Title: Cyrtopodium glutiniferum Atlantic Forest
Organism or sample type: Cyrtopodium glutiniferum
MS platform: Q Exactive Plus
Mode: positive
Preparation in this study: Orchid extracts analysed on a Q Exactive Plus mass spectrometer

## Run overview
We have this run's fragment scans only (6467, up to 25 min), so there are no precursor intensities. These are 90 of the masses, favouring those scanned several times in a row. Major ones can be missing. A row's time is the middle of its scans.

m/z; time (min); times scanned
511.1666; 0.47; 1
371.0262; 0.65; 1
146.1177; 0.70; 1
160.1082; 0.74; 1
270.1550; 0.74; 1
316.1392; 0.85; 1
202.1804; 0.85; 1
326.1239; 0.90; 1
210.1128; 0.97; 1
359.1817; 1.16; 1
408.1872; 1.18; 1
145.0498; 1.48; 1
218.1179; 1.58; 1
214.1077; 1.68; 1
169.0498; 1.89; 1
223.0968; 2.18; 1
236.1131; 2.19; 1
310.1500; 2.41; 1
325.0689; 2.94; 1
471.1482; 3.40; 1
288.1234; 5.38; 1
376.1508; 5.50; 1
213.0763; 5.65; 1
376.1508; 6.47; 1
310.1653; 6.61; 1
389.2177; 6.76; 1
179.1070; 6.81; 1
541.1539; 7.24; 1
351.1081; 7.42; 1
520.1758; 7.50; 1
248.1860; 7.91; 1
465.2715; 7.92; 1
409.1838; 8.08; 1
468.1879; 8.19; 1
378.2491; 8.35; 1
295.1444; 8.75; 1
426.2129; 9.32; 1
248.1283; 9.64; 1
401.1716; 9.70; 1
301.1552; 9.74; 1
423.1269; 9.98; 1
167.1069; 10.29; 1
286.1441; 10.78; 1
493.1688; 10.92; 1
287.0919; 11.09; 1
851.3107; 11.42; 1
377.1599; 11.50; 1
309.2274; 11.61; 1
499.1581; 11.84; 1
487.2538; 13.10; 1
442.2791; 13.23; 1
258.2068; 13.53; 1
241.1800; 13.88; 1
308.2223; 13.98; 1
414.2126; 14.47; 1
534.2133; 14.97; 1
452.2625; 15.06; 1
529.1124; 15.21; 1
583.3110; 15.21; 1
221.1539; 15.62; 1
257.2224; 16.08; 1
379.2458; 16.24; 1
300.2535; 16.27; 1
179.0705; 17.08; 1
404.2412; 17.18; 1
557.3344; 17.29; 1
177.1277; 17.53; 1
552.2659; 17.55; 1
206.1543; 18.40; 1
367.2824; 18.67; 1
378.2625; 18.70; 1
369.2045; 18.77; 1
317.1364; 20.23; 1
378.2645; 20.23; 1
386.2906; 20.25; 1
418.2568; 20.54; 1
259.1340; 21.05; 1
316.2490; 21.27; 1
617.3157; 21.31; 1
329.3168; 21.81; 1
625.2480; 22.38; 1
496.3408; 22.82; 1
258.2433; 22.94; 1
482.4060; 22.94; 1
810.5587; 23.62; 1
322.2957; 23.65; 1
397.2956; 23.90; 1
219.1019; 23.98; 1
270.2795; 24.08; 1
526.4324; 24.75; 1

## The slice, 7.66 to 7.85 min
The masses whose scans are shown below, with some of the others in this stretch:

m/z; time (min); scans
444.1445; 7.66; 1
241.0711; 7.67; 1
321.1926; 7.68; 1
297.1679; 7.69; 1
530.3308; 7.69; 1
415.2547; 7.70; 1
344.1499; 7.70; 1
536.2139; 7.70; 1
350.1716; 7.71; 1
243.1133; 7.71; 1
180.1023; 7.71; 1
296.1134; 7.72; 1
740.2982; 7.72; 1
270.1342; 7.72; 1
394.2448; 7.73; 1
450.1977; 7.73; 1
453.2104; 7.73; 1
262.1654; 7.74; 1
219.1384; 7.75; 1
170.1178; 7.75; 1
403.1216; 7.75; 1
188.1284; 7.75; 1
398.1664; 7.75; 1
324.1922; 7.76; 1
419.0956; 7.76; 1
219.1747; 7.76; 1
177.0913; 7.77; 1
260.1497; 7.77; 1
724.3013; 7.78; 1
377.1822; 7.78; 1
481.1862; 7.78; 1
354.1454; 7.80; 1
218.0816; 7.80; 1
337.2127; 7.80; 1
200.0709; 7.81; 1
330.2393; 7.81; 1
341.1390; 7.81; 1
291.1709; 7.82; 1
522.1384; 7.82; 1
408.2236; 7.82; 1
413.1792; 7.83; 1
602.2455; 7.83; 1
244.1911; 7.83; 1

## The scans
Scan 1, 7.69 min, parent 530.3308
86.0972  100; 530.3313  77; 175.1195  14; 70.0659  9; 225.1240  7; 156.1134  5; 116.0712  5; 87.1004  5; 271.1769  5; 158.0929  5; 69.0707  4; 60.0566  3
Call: The ion is C23H44N7O7+. (p = 0.97).
Annotated peaks: 530.3313: precursor; 271.1769: C12H23N4O3+; 225.1240: C11H17N2O3+; 175.1195: C6H15N4O2+; 158.0929: C6H12N3O2+; 156.1134: C7H14N3O+; 116.0712: C5H10NO2+; 86.0972: C5H12N+; 70.0659: C4H8N+; 69.0707: C5H9+

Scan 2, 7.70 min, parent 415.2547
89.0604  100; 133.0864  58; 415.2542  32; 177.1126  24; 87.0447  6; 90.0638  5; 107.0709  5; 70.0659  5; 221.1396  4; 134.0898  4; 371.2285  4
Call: [M+H]+, C18H38O10, OCCOCCOCCOCCOCCOCCOCCOCCOCCO, Nonaethylene glycol [level 2].
Annotated peaks: 415.2542: precursor; 371.2285: C16H35O9+ (C2H4O lost); 221.1396: C10H21O5+ (*CCOCCOCCOCCOCCO); 177.1126: C8H17O4+ (*CCOCCOCCOCCO); 133.0864: C6H13O3+ (*CCOCCOCCO); 107.0709: C4H11O3+ (*OCCOCCO); 89.0604: C4H9O2+ (*CCOCCO); 87.0447: C4H7O2+

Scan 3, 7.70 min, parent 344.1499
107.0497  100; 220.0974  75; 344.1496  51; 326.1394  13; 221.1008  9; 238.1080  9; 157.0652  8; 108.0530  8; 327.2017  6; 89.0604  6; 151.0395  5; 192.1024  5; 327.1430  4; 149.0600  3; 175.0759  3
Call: The ion is C19H22NO5+. (p = 1.00).
Annotated peaks: 344.1496: precursor; 326.1394: C19H20NO4+ (H2O lost); 238.1080: C12H16NO4+; 220.0974: C12H14NO3+; 192.1024: C11H14NO2+; 157.0652: C11H9O+; 151.0395: C8H7O3+; 107.0497: C7H7O+

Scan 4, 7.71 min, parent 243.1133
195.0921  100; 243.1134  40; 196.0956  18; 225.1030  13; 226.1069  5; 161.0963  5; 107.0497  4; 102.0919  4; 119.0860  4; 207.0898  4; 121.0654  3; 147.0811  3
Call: The ion is C14H15N2O2+. (p = 1.00).
Annotated peaks: 243.1134: precursor; 225.1030: C14H13N2O+ (H2O lost); 195.0921: C13H11N2+ (CH4O2 lost); 161.0963: C11H13O+ (C3H2N2O lost); 107.0497: C7H7O+

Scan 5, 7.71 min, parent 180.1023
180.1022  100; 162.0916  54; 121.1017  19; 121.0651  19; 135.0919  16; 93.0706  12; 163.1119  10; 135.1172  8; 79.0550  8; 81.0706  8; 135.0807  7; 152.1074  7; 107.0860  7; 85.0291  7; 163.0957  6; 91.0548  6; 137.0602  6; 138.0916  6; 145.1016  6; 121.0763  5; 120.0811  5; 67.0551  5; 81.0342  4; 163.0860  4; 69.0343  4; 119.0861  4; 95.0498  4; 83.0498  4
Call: The ion is C10H14NO2+. (p = 0.99).
Annotated peaks: 180.1022: precursor; 162.0916: C10H12NO+ (H2O lost); 152.1074: C9H14NO+ (CO lost); 138.0916: C8H12NO+ (C2H2O lost); 137.0602: C8H9O2+ (C2H5N lost); 135.0807: C9H11O+ (CH3NO lost); 121.1017: C9H13+ (CHNO2 lost); 121.0651: C8H9O+ (C2H5NO lost); 120.0811: C8H10N+ (C2H4O2 lost); 119.0861: C9H11+ (CH3NO2 lost); 107.0860: C8H11+ (C2H3NO2 lost); 95.0498: C6H7O+ (C4H7NO lost); 93.0706: C7H9+ (C3H5NO2 lost); 91.0548: C7H7+ (C3H7NO2 lost); 85.0291: C4H5O2+ (C6H9N lost); 83.0498: C5H7O+ (C5H7NO lost); 81.0706: C6H9+ (C4H5NO2 lost); 81.0342: C5H5O+ (C5H9NO lost); 79.0550: C6H7+; 69.0343: C4H5O+; 67.0551: C5H7+

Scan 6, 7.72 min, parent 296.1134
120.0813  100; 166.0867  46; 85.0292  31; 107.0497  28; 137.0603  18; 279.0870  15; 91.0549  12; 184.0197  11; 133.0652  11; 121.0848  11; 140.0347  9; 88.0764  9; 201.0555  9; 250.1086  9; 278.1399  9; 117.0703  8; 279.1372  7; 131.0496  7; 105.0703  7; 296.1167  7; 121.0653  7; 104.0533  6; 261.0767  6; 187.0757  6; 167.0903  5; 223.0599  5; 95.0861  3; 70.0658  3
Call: C14H18NO6+; most likely C14H17NO6 as [M+H]+. No structure assigned. (p = 0.96). Class: Carboxylic acids and derivatives.
Annotated peaks: 296.1167: precursor; 279.0870: C14H15O6+ (NH3 lost); 261.0767: C14H13O5+ (H2O + NH3 lost); 250.1086: C13H16NO4+ (CH2O2 lost); 201.0555: C12H9O3+; 187.0757: C12H11O2+; 166.0867: C9H12NO2+; 140.0347: C6H6NO3+; 137.0603: C8H9O2+; 133.0652: C9H9O+; 131.0496: C9H7O+; 121.0653: C8H9O+; 120.0813: C8H10N+; 117.0703: C9H9+; 107.0497: C7H7O+; 105.0703: C8H9+; 91.0549: C7H7+; 88.0764: C4H10NO+; 85.0292: C4H5O2+

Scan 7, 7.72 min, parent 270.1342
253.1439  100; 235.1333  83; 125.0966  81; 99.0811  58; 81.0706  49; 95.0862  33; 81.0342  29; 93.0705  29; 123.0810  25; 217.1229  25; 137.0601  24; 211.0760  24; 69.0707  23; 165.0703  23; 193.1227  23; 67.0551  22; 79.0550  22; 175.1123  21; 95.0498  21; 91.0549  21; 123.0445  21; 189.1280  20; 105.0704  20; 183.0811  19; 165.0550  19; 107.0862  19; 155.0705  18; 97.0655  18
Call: Best ion formula, uncertain: C13H20NO5+. (p = 0.87).
Annotated peaks: 193.1227: C12H17O2+ (CH3NO3 lost); 175.1123: C12H15O+ (CH5NO4 lost); 165.0550: C9H9O3+; 155.0705: C8H11O3+; 137.0601: C8H9O2+; 125.0966: C8H13O+; 123.0810: C8H11O+; 123.0445: C7H7O2+; 107.0862: C8H11+; 105.0704: C8H9+; 99.0811: C6H11O+; 97.0655: C6H9O+; 95.0862: C7H11+; 95.0498: C6H7O+; 93.0705: C7H9+; 91.0549: C7H7+; 81.0706: C6H9+; 81.0342: C5H5O+; 79.0550: C6H7+; 69.0707: C5H9+; 67.0551: C5H7+

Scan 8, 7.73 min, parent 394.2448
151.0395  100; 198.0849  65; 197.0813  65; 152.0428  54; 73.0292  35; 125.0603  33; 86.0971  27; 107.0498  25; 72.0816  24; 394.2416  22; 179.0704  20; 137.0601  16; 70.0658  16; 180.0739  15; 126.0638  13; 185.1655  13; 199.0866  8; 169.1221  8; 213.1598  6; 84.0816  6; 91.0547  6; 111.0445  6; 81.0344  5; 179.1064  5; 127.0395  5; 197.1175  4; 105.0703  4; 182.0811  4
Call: Small ions: 151.0395 C8H7O3+, 125.0603 C7H9O2+, 111.0445 C6H7O2+, 107.0498 C7H7O+, 91.0547 C7H7+, 86.0971 C5H12N+, 84.0816 C5H10N+, 73.0292 C3H5O2+, 72.0816 C4H10N+, 70.0658 C4H8N+. Possible markers: 86.0971 (leucine or isoleucine immonium), 70.0658 (proline immonium). No confident formula. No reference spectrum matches.

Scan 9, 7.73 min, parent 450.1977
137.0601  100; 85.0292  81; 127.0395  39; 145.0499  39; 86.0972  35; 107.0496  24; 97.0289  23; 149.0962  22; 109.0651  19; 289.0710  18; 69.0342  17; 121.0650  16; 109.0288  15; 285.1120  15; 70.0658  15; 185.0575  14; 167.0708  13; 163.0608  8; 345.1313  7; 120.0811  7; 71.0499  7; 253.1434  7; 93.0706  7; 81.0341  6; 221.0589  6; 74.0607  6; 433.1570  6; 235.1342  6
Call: The ion is C19H32NO11+. (p = 0.95).
Annotated peaks: 235.1342: C14H19O3+; 167.0708: C9H11O3+; 163.0608: C6H11O5+; 149.0962: C10H13O+; 145.0499: C6H9O4+; 137.0601: C8H9O2+; 127.0395: C6H7O3+; 121.0650: C8H9O+; 109.0651: C7H9O+; 109.0288: C6H5O2+; 107.0496: C7H7O+; 97.0289: C5H5O2+; 93.0706: C7H9+; 85.0292: C4H5O2+; 81.0341: C5H5O+; 71.0499: C4H7O+; 69.0342: C4H5O+

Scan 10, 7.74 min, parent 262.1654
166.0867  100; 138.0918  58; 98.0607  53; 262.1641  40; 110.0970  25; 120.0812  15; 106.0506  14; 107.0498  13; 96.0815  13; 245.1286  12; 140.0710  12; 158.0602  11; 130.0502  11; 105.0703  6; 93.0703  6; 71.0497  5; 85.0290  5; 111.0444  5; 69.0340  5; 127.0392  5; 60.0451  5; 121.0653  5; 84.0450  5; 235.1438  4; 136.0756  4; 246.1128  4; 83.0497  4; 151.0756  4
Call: C12H24NO5+; most likely C12H23NO5 as [M+H]+. No structure assigned. (p = 0.93).
Annotated peaks: 262.1641: precursor; 166.0867: C9H12NO2+; 151.0756: C9H11O2+; 140.0710: C7H10NO2+; 138.0918: C8H12NO+; 136.0756: C8H10NO+; 130.0502: C5H8NO3+; 127.0392: C6H7O3+; 121.0653: C8H9O+; 120.0812: C8H10N+; 111.0444: C6H7O2+; 110.0970: C7H12N+; 107.0498: C7H7O+; 106.0506: C3H8NO3+; 105.0703: C8H9+; 98.0607: C5H8NO+; 96.0815: C6H10N+; 93.0703: C7H9+; 85.0290: C4H5O2+; 84.0450: C4H6NO+; 83.0497: C5H7O+; 71.0497: C4H7O+; 69.0340: C4H5O+; 60.0451: C2H6NO+

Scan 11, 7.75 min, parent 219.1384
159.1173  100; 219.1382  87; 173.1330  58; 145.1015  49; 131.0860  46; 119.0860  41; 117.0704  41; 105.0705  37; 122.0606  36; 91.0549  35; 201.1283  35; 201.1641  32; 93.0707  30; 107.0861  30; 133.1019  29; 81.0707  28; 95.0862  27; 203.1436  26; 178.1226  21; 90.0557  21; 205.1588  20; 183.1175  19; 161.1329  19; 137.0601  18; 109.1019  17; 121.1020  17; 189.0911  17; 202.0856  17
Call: The ion is C14H19O2+. (p = 1.00).
Annotated peaks: 219.1382: precursor; 201.1283: C14H17O+ (H2O lost); 189.0911: C12H13O2+ (C2H6 lost); 183.1175: C14H15+ (2 H2O lost); 173.1330: C13H17+ (CH2O2 lost); 161.1329: C12H17+ (C2H2O2 lost); 159.1173: C12H15+ (C2H4O2 lost); 145.1015: C11H13+ (C3H6O2 lost); 137.0601: C8H9O2+ (C6H10 lost); 133.1019: C10H13+ (C4H6O2 lost); 131.0860: C10H11+ (C4H8O2 lost); 121.1020: C9H13+ (C5H6O2 lost); 119.0860: C9H11+; 117.0704: C9H9+; 109.1019: C8H13+; 107.0861: C8H11+; 105.0705: C8H9+; 95.0862: C7H11+; 93.0707: C7H9+; 91.0549: C7H7+; 81.0707: C6H9+

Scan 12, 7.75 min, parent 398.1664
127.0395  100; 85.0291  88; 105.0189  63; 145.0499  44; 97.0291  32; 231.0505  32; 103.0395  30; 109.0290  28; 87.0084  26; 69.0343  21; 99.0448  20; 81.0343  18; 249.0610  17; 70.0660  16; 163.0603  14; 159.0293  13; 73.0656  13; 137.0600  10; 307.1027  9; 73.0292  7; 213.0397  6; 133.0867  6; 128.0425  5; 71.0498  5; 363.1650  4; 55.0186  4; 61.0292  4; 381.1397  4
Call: C15H28NO11+; most likely C15H24O11 as [M+NH4]+. No structure assigned. (p = 0.97).
Annotated peaks: 249.0610: C9H13O8+; 213.0397: C9H9O6+; 163.0603: C6H11O5+; 159.0293: C6H7O5+; 145.0499: C6H9O4+; 137.0600: C8H9O2+; 133.0867: C6H13O3+; 127.0395: C6H7O3+; 109.0290: C6H5O2+; 105.0189: C3H5O4+; 103.0395: C4H7O3+; 99.0448: C5H7O2+; 97.0291: C5H5O2+; 87.0084: C3H3O3+; 85.0291: C4H5O2+; 81.0343: C5H5O+; 73.0656: C4H9O+; 73.0292: C3H5O2+; 71.0498: C4H7O+; 69.0343: C4H5O+; 55.0186: C3H3O+

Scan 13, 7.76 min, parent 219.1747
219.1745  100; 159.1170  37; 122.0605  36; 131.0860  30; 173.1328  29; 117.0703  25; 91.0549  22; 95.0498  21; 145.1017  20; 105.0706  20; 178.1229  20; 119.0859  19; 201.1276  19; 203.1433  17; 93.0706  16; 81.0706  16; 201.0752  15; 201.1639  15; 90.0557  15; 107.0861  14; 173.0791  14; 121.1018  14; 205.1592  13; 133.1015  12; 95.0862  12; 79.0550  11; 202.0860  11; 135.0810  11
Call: The ion is C15H23O+. (p = 1.00).
Annotated peaks: 219.1745: precursor; 205.1592: C14H21O+ (CH2 lost); 203.1433: C14H19O+ (CH4 lost); 201.1639: C15H21+ (H2O lost); 173.1328: C13H17+ (C2H6O lost); 159.1170: C12H15+ (C3H8O lost); 145.1017: C11H13+ (C4H10O lost); 135.0810: C9H11O+ (C6H12 lost); 133.1015: C10H13+ (C5H10O lost); 131.0860: C10H11+ (C5H12O lost); 121.1018: C9H13+ (C6H10O lost); 119.0859: C9H11+; 117.0703: C9H9+; 107.0861: C8H11+; 105.0706: C8H9+; 95.0862: C7H11+; 95.0498: C6H7O+; 93.0706: C7H9+; 91.0549: C7H7+; 81.0706: C6H9+; 79.0550: C6H7+

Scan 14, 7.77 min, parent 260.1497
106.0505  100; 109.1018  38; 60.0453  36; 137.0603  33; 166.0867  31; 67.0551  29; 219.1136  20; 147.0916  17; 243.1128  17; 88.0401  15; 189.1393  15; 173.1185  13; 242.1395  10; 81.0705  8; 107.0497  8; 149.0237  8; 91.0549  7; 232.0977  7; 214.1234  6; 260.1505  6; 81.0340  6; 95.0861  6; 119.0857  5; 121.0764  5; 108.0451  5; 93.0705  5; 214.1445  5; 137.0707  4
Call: C12H22NO5+; most likely C12H21NO5 as [M+H]+. No structure assigned. (p = 1.00).
Annotated peaks: 260.1505: precursor; 242.1395: C12H20NO4+ (H2O lost); 214.1445: C11H20NO3+ (CH2O2 lost); 173.1185: C9H17O3+ (C3H5NO2 lost); 166.0867: C9H12NO2+; 137.0603: C8H9O2+; 119.0857: C9H11+; 109.1018: C8H13+; 108.0451: C6H6NO+; 107.0497: C7H7O+; 106.0505: C3H8NO3+; 95.0861: C7H11+; 93.0705: C7H9+; 91.0549: C7H7+; 88.0401: C3H6NO2+; 81.0705: C6H9+; 81.0340: C5H5O+; 67.0551: C5H7+; 60.0453: C2H6NO+

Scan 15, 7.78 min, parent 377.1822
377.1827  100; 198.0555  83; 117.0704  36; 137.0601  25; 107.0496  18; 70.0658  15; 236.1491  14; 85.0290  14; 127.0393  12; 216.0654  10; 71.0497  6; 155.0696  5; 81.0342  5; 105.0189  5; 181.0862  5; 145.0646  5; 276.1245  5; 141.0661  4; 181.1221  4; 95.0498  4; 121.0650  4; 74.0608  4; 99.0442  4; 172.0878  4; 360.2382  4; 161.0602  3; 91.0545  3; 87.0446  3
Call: Formula candidates: C18H25N4O5+ 0.56. The first would be C18H24N4O5 as [M+H]+. If C18H25N4O5+: peaks explained: 276.1245 C15H18NO4+, 198.0555 C12H8NO2+, 181.0862 C10H13O3+, 172.0878 C10H10N3+, 161.0602 C10H9O2+, 145.0646 C10H9O+, 141.0661 C6H9N2O2+, 137.0601 C8H9O2+, 127.0393 C6H7O3+, 121.0650 C8H9O+, 117.0704 C9H9+, 107.0496 C7H7O+, 105.0189 C3H5O4+, 99.0442 C5H7O2+, 95.0498 C6H7O+, 85.0290 C4H5O2+, 81.0342 C5H5O+, 74.0608 C3H8NO+, 71.0497 C4H7O+, 70.0658 C4H8N+. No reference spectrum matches.

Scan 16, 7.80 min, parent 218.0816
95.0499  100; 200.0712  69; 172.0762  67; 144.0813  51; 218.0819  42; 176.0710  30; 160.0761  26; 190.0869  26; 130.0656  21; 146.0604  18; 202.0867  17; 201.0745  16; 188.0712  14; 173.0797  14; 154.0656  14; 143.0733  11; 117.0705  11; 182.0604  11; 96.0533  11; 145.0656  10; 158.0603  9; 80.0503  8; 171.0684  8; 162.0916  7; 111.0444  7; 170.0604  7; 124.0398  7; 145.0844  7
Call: The ion is C12H12NO3+. (p = 0.99).
Annotated peaks: 218.0819: precursor; 200.0712: C12H10NO2+ (H2O lost); 190.0869: C11H12NO2+ (CO lost); 188.0712: C11H10NO2+ (CH2O lost); 182.0604: C12H8NO+ (2 H2O lost); 176.0710: C10H10NO2+ (C2H2O lost); 172.0762: C11H10NO+ (CH2O2 lost); 170.0604: C11H8NO+ (CH4O2 lost); 162.0916: C10H12NO+ (C2O2 lost); 160.0761: C10H10NO+ (C2H2O2 lost); 158.0603: C10H8NO+ (C2H4O2 lost); 154.0656: C11H8N+ (CH2O2 + H2O lost); 146.0604: C9H8NO+ (C3H4O2 lost); 145.0656: C10H9O+ (C2H3NO2 lost); 144.0813: C10H10N+ (C2H2O3 lost); 143.0733: C10H9N+•; 130.0656: C9H8N+ (C3H4O3 lost); 124.0398: C6H6NO2+ (C6H6O lost); 117.0705: C9H9+; 111.0444: C6H7O2+; 95.0499: C6H7O+; 80.0503: C5H6N+

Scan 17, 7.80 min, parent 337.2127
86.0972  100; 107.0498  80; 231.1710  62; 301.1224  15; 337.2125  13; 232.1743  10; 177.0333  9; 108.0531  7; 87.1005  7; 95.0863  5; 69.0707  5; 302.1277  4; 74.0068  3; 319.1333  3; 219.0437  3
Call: C18H29N2O4+; most likely C18H28N2O4 as [M+H]+. No structure assigned. (p = 0.98).
Annotated peaks: 337.2125: precursor; 231.1710: C11H23N2O3+; 107.0498: C7H7O+; 95.0863: C7H11+; 86.0972: C5H12N+; 69.0707: C5H9+

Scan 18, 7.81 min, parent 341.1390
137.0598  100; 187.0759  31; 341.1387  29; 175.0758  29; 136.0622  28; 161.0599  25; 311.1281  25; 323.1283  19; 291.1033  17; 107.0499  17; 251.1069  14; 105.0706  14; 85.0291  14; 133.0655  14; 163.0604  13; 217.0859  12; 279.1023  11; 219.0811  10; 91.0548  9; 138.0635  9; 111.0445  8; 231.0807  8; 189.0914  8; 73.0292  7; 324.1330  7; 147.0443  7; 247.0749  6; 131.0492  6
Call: The ion is C20H21O5+. (p = 1.00).
Annotated peaks: 341.1387: precursor; 291.1033: C19H15O3+; 279.1023: C18H15O3+ (C2H6O2 lost); 251.1069: C17H15O2+ (C3H6O3 lost); 231.0807: C17H11O+; 219.0811: C16H11O+; 189.0914: C12H13O2+; 187.0759: C12H11O2+; 175.0758: C11H11O2+; 163.0604: C6H11O5+; 161.0599: C10H9O2+; 147.0443: C9H7O2+; 137.0598: C8H9O2+; 133.0655: C9H9O+; 131.0492: C9H7O+; 111.0445: C6H7O2+; 107.0499: C7H7O+; 105.0706: C8H9+; 91.0548: C7H7+; 85.0291: C4H5O2+; 73.0292: C3H5O2+

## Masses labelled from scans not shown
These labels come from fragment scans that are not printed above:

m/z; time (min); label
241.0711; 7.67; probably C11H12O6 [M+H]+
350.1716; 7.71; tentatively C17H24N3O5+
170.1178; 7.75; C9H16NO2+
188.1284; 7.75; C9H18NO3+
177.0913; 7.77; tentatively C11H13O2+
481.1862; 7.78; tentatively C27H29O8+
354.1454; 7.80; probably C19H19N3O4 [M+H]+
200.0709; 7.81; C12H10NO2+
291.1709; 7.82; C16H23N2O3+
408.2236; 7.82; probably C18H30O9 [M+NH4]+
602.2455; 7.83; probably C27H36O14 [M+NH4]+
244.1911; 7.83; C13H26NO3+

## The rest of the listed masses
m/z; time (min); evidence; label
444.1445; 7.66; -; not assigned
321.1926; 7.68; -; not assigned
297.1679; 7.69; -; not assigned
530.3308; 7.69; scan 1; C23H44N7O7+
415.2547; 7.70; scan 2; putatively Nonaethylene glycol, C18H38O10 [M+H]+, usually a lab contaminant
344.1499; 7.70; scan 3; C19H22NO5+
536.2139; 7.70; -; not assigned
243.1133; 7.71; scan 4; C14H15N2O2+
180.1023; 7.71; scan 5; C10H14NO2+
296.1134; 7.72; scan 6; probably C14H17NO6 [M+H]+
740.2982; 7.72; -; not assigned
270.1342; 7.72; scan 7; tentatively C13H20NO5+
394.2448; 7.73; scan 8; not assigned
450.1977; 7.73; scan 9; C19H32NO11+
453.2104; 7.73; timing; probably [M+K]+ of the molecule that gives 415.2547 (putatively Nonaethylene glycol), usually a lab contaminant
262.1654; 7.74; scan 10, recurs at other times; probably C12H23NO5 [M+H]+ (perhaps background, or a peak's tail)
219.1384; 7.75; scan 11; C14H19O2+
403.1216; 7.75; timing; probably [M+Na]+ of the molecule that gives 398.1664 (C15H24O11)
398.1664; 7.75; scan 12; probably C15H24O11 [M+NH4]+
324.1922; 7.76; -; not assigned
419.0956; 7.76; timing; probably [M+K]+ of the molecule that gives 398.1664 (C15H24O11)
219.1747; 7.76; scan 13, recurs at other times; C15H23O+ (perhaps background, or a peak's tail)
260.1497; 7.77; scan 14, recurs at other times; probably C12H21NO5 [M+H]+ (perhaps background, or a peak's tail)
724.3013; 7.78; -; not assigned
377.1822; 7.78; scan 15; not assigned
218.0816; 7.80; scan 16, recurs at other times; C12H12NO3+ (perhaps background, or a peak's tail)
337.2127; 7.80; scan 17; probably C18H28N2O4 [M+H]+
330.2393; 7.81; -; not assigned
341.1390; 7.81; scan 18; C20H21O5+
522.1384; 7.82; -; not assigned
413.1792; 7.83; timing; probably [M+Na]+ of the molecule that gives 408.2236 (C18H30O9)

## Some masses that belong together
- At 7.70 min, 2 masses probably come from one molecule, putatively Nonaethylene glycol (C18H38O10), usually a lab contaminant: 415.2547 [M+H]+ and 453.2104 [M+K]+.
- At 7.75 min, 3 masses probably come from one molecule, C15H24O11: 398.1664 [M+NH4]+, 403.1216 [M+Na]+ and 419.0956 [M+K]+.
- At 7.82 min, 2 masses probably come from one molecule, C18H30O9: 408.2236 [M+NH4]+ and 413.1792 [M+Na]+.